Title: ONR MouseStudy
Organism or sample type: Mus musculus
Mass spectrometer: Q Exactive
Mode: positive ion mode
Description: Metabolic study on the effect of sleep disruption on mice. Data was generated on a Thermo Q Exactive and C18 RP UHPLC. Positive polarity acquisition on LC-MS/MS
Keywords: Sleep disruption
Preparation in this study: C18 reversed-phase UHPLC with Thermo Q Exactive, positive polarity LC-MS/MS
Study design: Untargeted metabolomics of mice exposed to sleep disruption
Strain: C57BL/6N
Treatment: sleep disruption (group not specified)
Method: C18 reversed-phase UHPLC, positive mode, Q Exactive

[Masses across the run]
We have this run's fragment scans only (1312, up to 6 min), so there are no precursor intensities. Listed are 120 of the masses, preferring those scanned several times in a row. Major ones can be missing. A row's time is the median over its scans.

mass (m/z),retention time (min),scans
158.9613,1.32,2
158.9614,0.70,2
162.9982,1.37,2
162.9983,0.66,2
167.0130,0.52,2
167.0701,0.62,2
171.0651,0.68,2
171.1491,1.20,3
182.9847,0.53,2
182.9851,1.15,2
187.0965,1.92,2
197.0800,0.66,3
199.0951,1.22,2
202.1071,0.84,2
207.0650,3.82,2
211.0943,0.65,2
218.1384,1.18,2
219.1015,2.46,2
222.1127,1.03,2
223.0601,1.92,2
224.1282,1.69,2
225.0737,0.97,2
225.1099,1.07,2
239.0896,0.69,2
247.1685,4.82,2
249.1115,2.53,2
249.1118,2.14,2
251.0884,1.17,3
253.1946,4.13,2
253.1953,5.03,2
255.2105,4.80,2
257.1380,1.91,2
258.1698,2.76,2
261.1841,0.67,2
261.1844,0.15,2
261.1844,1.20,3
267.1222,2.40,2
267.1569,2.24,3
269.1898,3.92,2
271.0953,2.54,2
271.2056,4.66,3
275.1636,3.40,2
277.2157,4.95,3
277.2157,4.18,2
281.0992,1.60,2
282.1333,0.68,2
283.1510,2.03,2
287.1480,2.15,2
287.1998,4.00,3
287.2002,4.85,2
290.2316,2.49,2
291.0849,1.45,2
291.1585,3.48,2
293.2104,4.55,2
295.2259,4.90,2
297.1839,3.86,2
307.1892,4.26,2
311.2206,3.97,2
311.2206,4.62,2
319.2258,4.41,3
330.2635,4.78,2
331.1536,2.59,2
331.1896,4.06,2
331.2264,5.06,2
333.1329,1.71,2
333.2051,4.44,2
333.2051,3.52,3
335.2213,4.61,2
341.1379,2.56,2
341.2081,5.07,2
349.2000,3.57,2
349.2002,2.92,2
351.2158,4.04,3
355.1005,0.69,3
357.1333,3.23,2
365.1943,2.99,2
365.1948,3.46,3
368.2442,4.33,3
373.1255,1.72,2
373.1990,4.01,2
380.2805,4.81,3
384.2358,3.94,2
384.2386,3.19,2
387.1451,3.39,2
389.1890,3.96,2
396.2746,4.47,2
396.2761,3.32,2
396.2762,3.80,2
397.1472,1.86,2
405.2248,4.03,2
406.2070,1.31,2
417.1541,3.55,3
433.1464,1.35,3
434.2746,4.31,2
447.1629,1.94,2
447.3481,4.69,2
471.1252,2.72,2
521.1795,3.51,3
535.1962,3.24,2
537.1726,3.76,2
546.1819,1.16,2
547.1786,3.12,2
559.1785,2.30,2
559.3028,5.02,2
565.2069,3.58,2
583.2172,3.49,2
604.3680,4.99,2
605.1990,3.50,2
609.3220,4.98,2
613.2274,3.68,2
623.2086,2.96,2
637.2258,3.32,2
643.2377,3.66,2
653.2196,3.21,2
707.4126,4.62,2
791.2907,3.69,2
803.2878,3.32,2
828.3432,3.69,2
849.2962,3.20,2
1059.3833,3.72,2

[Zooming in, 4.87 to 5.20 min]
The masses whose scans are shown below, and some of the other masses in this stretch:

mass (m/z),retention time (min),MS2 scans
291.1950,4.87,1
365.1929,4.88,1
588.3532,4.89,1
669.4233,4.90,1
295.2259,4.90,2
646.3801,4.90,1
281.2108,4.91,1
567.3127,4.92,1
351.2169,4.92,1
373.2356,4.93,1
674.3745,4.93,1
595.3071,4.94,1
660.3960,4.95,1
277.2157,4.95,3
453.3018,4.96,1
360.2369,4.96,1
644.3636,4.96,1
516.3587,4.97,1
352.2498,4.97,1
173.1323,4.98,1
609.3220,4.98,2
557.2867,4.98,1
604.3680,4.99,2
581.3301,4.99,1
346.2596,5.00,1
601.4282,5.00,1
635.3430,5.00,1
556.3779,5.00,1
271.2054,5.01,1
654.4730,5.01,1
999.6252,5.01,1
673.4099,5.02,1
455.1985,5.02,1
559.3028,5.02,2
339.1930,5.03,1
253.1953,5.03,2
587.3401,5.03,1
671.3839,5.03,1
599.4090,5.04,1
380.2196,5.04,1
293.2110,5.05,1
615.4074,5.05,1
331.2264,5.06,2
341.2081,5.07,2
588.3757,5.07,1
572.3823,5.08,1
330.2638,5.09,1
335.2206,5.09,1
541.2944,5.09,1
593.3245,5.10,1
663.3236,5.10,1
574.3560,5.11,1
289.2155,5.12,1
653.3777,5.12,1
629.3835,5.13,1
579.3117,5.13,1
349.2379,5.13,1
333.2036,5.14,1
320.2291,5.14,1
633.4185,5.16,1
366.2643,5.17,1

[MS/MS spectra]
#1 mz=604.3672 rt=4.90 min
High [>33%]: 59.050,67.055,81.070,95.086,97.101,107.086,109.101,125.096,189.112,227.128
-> Ion C30H54NO11+, likely [M+NH4]+ of C30H50O11; structure open. Estimated probability 0.86.
Peak formulas, by exact mass: 59.050 = C3H7O+ | 67.055 = C5H7+ | 81.070 = C6H9+ | 95.086 = C7H11+ | 97.101 = C7H13+ | 107.086 = C8H11+ | 109.101 = C8H13+ | 125.096 = C8H13O+ | 189.112 = C9H17O4+ | 227.128 = C12H19O4+

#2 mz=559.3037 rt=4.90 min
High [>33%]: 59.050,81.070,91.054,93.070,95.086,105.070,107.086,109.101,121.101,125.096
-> Low-mass fragments fit 125.096 C8H13O+, 121.101 C9H13+, 109.101 C8H13+, 107.086 C8H11+, 105.070 C8H9+, 95.086 C7H11+, 93.070 C7H9+, 91.054 C7H7+, 81.070 C6H9+, 59.050 C3H7O+. Commonly read as 91.054 (benzyl or tropylium), though other structures fit. Formula candidates: C35H43O6+ 0.42. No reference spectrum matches.

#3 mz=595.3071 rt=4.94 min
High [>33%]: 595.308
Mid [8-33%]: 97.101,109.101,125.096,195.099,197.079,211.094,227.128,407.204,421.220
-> Low-mass fragments fit 125.096 C8H13O+, 109.101 C8H13+, 97.101 C7H13+. Formula candidates: C29H48NaO11+ 0.09. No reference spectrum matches.

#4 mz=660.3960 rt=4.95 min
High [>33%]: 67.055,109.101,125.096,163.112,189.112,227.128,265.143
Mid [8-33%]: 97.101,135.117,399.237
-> Best ion formula, uncertain: C33H58NO12+. Estimated probability 0.56.
Peak formulas, by exact mass: 67.055 = C5H7+ | 97.101 = C7H13+ | 109.101 = C8H13+ | 125.096 = C8H13O+ | 135.117 = C10H15+ | 163.112 = C11H15O+ | 189.112 = C9H17O4+ | 227.128 = C12H19O4+ | 265.143 = C15H21O4+ | 399.237 = C21H35O7+

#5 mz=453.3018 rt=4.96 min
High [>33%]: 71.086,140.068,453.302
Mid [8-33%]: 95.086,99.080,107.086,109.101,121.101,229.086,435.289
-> Best ion formula, uncertain: C29H41O4+. A better scan would help confirm this. Estimated probability 0.57.
Peak formulas, by exact mass: 71.086 = C5H11+ | 95.086 = C7H11+ | 99.080 = C6H11O+ | 107.086 = C8H11+ | 109.101 = C8H13+ | 121.101 = C9H13+ | 229.086 = C14H13O3+ | 435.289 = C29H39O3+ (H2O lost) | 453.302 = precursor

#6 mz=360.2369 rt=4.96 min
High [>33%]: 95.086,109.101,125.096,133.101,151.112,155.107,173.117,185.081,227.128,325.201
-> Ion formula C18H34NO6+; adduct and structure open. Estimated probability 0.96.
Peak formulas, by exact mass: 95.086 = C7H11+ | 109.101 = C8H13+ | 125.096 = C8H13O+ | 133.101 = C10H13+ | 151.112 = C10H15O+ | 155.107 = C9H15O2+ | 173.117 = C9H17O3+ | 185.081 = C9H13O4+ | 227.128 = C12H19O4+ | 325.201 = C18H29O5+ (H2O + NH3 lost)

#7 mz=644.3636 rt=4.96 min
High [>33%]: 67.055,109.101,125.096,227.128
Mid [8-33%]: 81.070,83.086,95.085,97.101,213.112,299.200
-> Best ion formula, uncertain: C30H55NNaO12+. This ion alone may not settle the call. Estimated probability 0.62.
Peak formulas, by exact mass: 67.055 = C5H7+ | 81.070 = C6H9+ | 83.086 = C6H11+ | 95.085 = C7H11+ | 97.101 = C7H13+ | 109.101 = C8H13+ | 125.096 = C8H13O+ | 213.112 = C11H17O4+ | 227.128 = C12H19O4+ | 299.200 = C20H27O2+

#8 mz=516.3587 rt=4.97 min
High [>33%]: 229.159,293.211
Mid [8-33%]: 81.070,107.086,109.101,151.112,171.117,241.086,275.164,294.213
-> Low-mass fragments fit 171.117 C13H15+, 151.112 C10H15O+, 109.101 C8H13+, 107.086 C8H11+, 81.070 C6H9+. No formula scored well. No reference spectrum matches.

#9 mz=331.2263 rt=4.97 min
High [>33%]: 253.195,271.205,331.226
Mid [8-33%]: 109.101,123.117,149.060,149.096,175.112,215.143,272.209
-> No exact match. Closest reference: 7-hydroxy-1,4a-dimethyl-9-oxo-7-propan-2-yl-2,3,4,4b,5,6,10,10a-octahydrophenanthrene-1-carboxylic acid, CC(C)C1(O)C=C2C(=O)CC3C(C)(C(=O)O)CCCC3(C)C2CC1 ([M+H-H2O]+ 317.2111), shifted by +14.0157 (+CH2). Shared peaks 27, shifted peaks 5. That gives C21H31O3+. Likely change: one more CH2 (methylated form or homolog). The link is tentative.
Peak formulas, by exact mass: 109.101 = C8H13+ | 123.117 = C9H15+ | 149.096 = C10H13O+ | 175.112 = C12H15O+ | 215.143 = C15H19O+ | 253.195 = C19H25+ (C2H6O3 lost) | 271.205 = C19H27O+ (C2H4O2 lost) | 331.226 = precursor

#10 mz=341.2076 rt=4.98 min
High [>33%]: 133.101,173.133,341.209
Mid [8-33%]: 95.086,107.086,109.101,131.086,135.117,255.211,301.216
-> Ion C20H30NaO3+, likely [M+Na]+ of C20H30O3; structure open. A better scan would help confirm this. Estimated probability 0.76.
Candidates for C20H30O3 [M+Na]+, with the chance of each: 0.05 12-Hydroxyabietic acid, CC(C)C1=CC2=CCC3C(C)(C(=O)O)CCCC3(C)C2CC1O | 0.05 (Ent-7alpha)-7-Hydroxy-8(14),15-pimaradien-19-oic acid, C=CC1(C)C=C2C(O)CC3C(C)(C(=O)O)CCCC3(C)C2CC1 | 0.90 none of these
Peak formulas, by exact mass: 95.086 = C7H11+ | 107.086 = C8H11+ | 109.101 = C8H13+ | 131.086 = C10H11+ | 133.101 = C10H13+ | 135.117 = C10H15+ | 173.133 = C13H17+ | 255.211 = C19H27+ (CH3NaO3 lost) | 301.216 = C20H29O2+ (HNaO lost) | 341.209 = precursor

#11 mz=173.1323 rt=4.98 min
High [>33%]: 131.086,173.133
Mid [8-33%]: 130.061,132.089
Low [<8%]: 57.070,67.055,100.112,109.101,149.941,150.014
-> Best ion formula, uncertain: C13H17+. Estimated probability 0.85.
Peak formulas, by exact mass: 67.055 = C5H7+ | 109.101 = C8H13+ (C5H4 lost) | 131.086 = C10H11+ (C3H6 lost) | 173.133 = precursor

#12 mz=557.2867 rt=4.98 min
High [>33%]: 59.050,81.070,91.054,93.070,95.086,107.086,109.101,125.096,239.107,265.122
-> Low-mass fragments fit 125.096 C8H13O+, 109.101 C8H13+, 107.086 C8H11+, 95.086 C7H11+, 93.070 C7H9+, 91.054 C7H7+, 81.070 C6H9+, 59.050 C3H7O+. Commonly read as 91.054 (benzyl or tropylium), though other structures fit. Formula candidates: C28H46O9P+ 0.31; C30H41N2O8+ 0.08. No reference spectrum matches.

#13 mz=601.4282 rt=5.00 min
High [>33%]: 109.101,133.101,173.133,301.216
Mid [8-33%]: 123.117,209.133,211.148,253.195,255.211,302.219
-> Ion formula C40H57O4+; adduct and structure open. Estimated probability 1.00.
Peak formulas, by exact mass: 109.101 = C8H13+ | 123.117 = C9H15+ | 133.101 = C10H13+ | 173.133 = C13H17+ | 209.133 = C16H17+ | 211.148 = C16H19+ | 253.195 = C19H25+ | 255.211 = C19H27+ | 301.216 = C20H29O2+

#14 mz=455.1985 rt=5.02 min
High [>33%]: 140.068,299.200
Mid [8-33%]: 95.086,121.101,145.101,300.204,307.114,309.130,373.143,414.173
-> Low-mass fragments fit 145.101 C11H13+, 121.101 C9H13+, 95.086 C7H11+. No formula scored well. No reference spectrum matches.

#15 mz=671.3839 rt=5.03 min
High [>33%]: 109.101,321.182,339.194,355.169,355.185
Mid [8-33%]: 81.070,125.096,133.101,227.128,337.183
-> Low-mass fragments fit 133.101 C10H13+, 125.096 C8H13O+, 109.101 C8H13+, 81.070 C6H9+. No formula scored well. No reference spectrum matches.

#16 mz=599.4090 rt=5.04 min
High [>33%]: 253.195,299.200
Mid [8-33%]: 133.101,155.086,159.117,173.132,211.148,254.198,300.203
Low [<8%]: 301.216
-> Best ion formula, uncertain: C40H55O4+. Estimated probability 0.51.
Peak formulas, by exact mass: 133.101 = C10H13+ | 155.086 = C12H11+ | 159.117 = C12H15+ | 173.132 = C13H17+ | 211.148 = C16H19+ | 253.195 = C19H25+ | 299.200 = C20H27O2+ | 301.216 = C20H29O2+

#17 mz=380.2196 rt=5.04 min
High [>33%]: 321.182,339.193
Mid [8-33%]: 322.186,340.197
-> Formula candidates: C17H35NO6P+ 0.47. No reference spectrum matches.

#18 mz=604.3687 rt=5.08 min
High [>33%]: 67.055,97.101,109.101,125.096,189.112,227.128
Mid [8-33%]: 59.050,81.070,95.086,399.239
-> Best ion formula, uncertain: C30H54NO11+.
Peak formulas, by exact mass: 59.050 = C3H7O+ | 67.055 = C5H7+ | 81.070 = C6H9+ | 95.086 = C7H11+ | 97.101 = C7H13+ | 109.101 = C8H13+ | 125.096 = C8H13O+ | 189.112 = C9H17O4+ | 227.128 = C12H19O4+ | 399.239 = C21H35O7+

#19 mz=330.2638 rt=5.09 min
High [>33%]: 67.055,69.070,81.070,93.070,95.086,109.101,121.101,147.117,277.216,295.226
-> Tentatively CCCCCC1OC1CC1OC1CCCCCCCC(=O)O or a related isomer (C18H32O4, [M+NH4]+). Estimated probability 0.51.
Candidates for C18H32O4 [M+NH4]+, with the chance of each: 0.41 CCCCCC1OC1CC1OC1CCCCCCCC(=O)O | 0.59 none of these
Peak formulas, by exact mass: 67.055 = C5H7+ | 69.070 = C5H9+ | 81.070 = C6H9+ | 93.070 = C7H9+ | 95.086 = C7H11+ | 109.101 = C8H13+ | 121.101 = C9H13+ | 147.117 = C11H15+ | 277.216 = C18H29O2+ (2 H2O + NH3 lost) | 295.226 = C18H31O3+ (H2O + NH3 lost)

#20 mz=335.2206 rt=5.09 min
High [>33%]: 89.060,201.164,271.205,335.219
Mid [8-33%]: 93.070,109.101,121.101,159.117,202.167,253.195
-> C20H30O4, [M+H]+: 7-hydroxy-1,4a-dimethyl-9-oxo-7-propan-2-yl-2,3,4,4b,5,6,10,10a-octahydrophenanthrene-1-carboxylic acid or an isomer (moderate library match). OC1(C(C)C)C=C2C(=O)CC3C(C)(C(=O)O)CCCC3(C)C2CC1. (Lipids and lipid-like molecules / Prenol lipids).
Peak formulas, by exact mass: 93.070 = C7H9+ | 109.101 = C8H13+ | 121.101 = C9H13+ | 159.117 = C12H15+ | 201.164 = C15H21+ | 253.195 = C19H25+ | 271.205 = C19H27O+ (CH2O2 + H2O lost) | 335.219 = precursor

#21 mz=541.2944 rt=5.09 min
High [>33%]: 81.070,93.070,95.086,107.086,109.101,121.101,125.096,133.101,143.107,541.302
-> Formula candidates: C35H41O5+ 0.52. Under C35H41O5+: fragment formulas: 143.107 C8H15O2+, 133.101 C10H13+, 125.096 C8H13O+, 121.101 C9H13+, 109.101 C8H13+, 107.086 C8H11+, 95.086 C7H11+, 93.070 C7H9+, 81.070 C6H9+. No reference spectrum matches. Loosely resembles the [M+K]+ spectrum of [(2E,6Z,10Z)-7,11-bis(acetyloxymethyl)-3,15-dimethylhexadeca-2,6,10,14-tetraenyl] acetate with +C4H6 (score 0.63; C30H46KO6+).

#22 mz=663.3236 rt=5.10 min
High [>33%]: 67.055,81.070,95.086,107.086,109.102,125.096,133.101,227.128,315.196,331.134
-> Low-mass fragments fit 133.101 C10H13+, 125.096 C8H13O+, 109.102 C8H13+, 107.086 C8H11+, 95.086 C7H11+, 81.070 C6H9+, 67.055 C5H7+. Formula candidates: C31H51O15+ 0.42. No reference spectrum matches.

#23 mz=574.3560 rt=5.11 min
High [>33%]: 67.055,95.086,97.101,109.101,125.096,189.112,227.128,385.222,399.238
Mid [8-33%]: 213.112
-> Low-mass fragments fit 125.096 C8H13O+, 109.101 C8H13+, 97.101 C7H13+, 95.086 C7H11+, 67.055 C5H7+. Formula candidates: C29H52NO10+ 0.25. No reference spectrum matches.

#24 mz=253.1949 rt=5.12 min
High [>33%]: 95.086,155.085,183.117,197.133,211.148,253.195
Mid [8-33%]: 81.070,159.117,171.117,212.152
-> Ion formula C19H25+; adduct and structure open. Estimated probability 1.00.
Peak formulas, by exact mass: 81.070 = C6H9+ | 95.086 = C7H11+ | 155.085 = C12H11+ (C7H14 lost) | 159.117 = C12H15+ (C7H10 lost) | 171.117 = C13H15+ (C6H10 lost) | 183.117 = C14H15+ (C5H10 lost) | 197.133 = C15H17+ (C4H8 lost) | 211.148 = C16H19+ (C3H6 lost) | 253.195 = precursor

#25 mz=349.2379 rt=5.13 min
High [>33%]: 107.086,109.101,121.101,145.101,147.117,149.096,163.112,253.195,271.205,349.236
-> Ion formula C21H33O4+; adduct and structure open. Estimated probability 1.00.
Peak formulas, by exact mass: 107.086 = C8H11+ | 109.101 = C8H13+ | 121.101 = C9H13+ | 145.101 = C11H13+ | 147.117 = C11H15+ | 149.096 = C10H13O+ | 163.112 = C11H15O+ | 253.195 = C19H25+ | 271.205 = C19H27O+ (C2H6O3 lost) | 349.236 = precursor

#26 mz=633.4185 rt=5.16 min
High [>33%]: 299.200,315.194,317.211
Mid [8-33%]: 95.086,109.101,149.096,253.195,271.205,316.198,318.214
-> Possibly a dimer of the ion at 317.211. Low-mass fragments fit 149.096 C10H13O+, 109.101 C8H13+, 95.086 C7H11+. No formula scored well. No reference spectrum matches.

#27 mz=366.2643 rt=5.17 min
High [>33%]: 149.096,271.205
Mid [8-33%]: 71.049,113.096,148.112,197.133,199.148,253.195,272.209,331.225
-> Ion C21H36NO4+, likely [M+NH4]+ of C21H32O4; structure open. Estimated probability 0.98.
Peak formulas, by exact mass: 71.049 = C4H7O+ | 113.096 = C7H13O+ | 149.096 = C10H13O+ | 197.133 = C15H17+ | 199.148 = C15H19+ | 253.195 = C19H25+ | 271.205 = C19H27O+ | 331.225 = C21H31O3+ (H2O + NH3 lost)

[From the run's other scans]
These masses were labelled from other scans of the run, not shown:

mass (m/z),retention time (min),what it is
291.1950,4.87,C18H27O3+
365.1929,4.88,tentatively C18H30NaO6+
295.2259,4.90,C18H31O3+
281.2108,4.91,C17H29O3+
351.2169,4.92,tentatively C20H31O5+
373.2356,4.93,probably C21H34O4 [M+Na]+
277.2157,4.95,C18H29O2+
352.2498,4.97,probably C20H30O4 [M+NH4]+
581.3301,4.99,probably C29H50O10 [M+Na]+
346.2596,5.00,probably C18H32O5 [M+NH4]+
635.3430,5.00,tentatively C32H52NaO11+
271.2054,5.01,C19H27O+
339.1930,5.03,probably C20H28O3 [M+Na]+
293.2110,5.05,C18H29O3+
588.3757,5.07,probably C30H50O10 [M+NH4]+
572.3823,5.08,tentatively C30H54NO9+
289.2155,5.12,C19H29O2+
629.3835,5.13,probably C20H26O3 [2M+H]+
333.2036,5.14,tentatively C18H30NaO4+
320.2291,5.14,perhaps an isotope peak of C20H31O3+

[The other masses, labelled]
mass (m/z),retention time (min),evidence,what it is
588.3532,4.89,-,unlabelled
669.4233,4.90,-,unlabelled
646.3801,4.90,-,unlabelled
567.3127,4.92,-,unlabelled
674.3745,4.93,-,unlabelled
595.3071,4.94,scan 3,unlabelled
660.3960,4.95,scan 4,tentatively C33H58NO12+
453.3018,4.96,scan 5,tentatively C29H41O4+
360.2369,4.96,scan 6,C18H34NO6+
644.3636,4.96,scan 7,tentatively C30H55NNaO12+
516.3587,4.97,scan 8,unlabelled
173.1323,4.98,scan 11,tentatively C13H17+
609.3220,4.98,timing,probably [M+Na]+ of the molecule that gives 604.3680 (C30H50O11)
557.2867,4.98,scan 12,unlabelled
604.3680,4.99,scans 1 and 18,probably C30H50O11 [M+NH4]+
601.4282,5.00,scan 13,C40H57O4+
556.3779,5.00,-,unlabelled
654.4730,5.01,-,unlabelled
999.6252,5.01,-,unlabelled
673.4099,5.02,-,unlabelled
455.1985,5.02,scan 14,unlabelled
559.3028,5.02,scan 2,unlabelled
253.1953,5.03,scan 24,C19H25+
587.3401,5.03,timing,probably [M+H]+ of the molecule that gives 604.3680 (C30H50O11)
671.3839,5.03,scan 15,unlabelled
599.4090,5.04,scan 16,tentatively C40H55O4+
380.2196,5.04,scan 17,unlabelled
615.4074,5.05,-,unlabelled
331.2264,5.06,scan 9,C21H31O3+
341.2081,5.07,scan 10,probably C20H30O3 [M+Na]+
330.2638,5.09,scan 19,"tentatively CCCCCC1OC1CC1OC1CCCCCCCC(=O)O or an isomer, C18H32O4 [M+NH4]+"
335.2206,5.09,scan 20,"tentatively 7-hydroxy-1,4a-dimethyl-9-oxo-7-propan-2-yl-2,3,4,4b,5,6,10,10a-octahydrophenanthrene-1-carboxylic acid or an isomer, C20H30O4 [M+H]+"
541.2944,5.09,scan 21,unlabelled
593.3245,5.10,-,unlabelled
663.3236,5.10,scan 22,unlabelled
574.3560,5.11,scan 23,unlabelled
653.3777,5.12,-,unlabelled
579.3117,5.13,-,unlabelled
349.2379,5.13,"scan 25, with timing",probably [M+H]+ of the molecule that gives 366.2643 (C21H32O4)
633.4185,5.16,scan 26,unlabelled
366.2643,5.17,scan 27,probably C21H32O4 [M+NH4]+

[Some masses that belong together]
- At 4.99 min, 3 masses probably come from one molecule, C30H50O11: 604.3680 [M+NH4]+, 587.3401 [M+H]+ and 609.3220 [M+Na]+.
- At 5.17 min, 2 masses probably come from one molecule, C21H32O4: 366.2643 [M+NH4]+ and 349.2379 [M+H]+.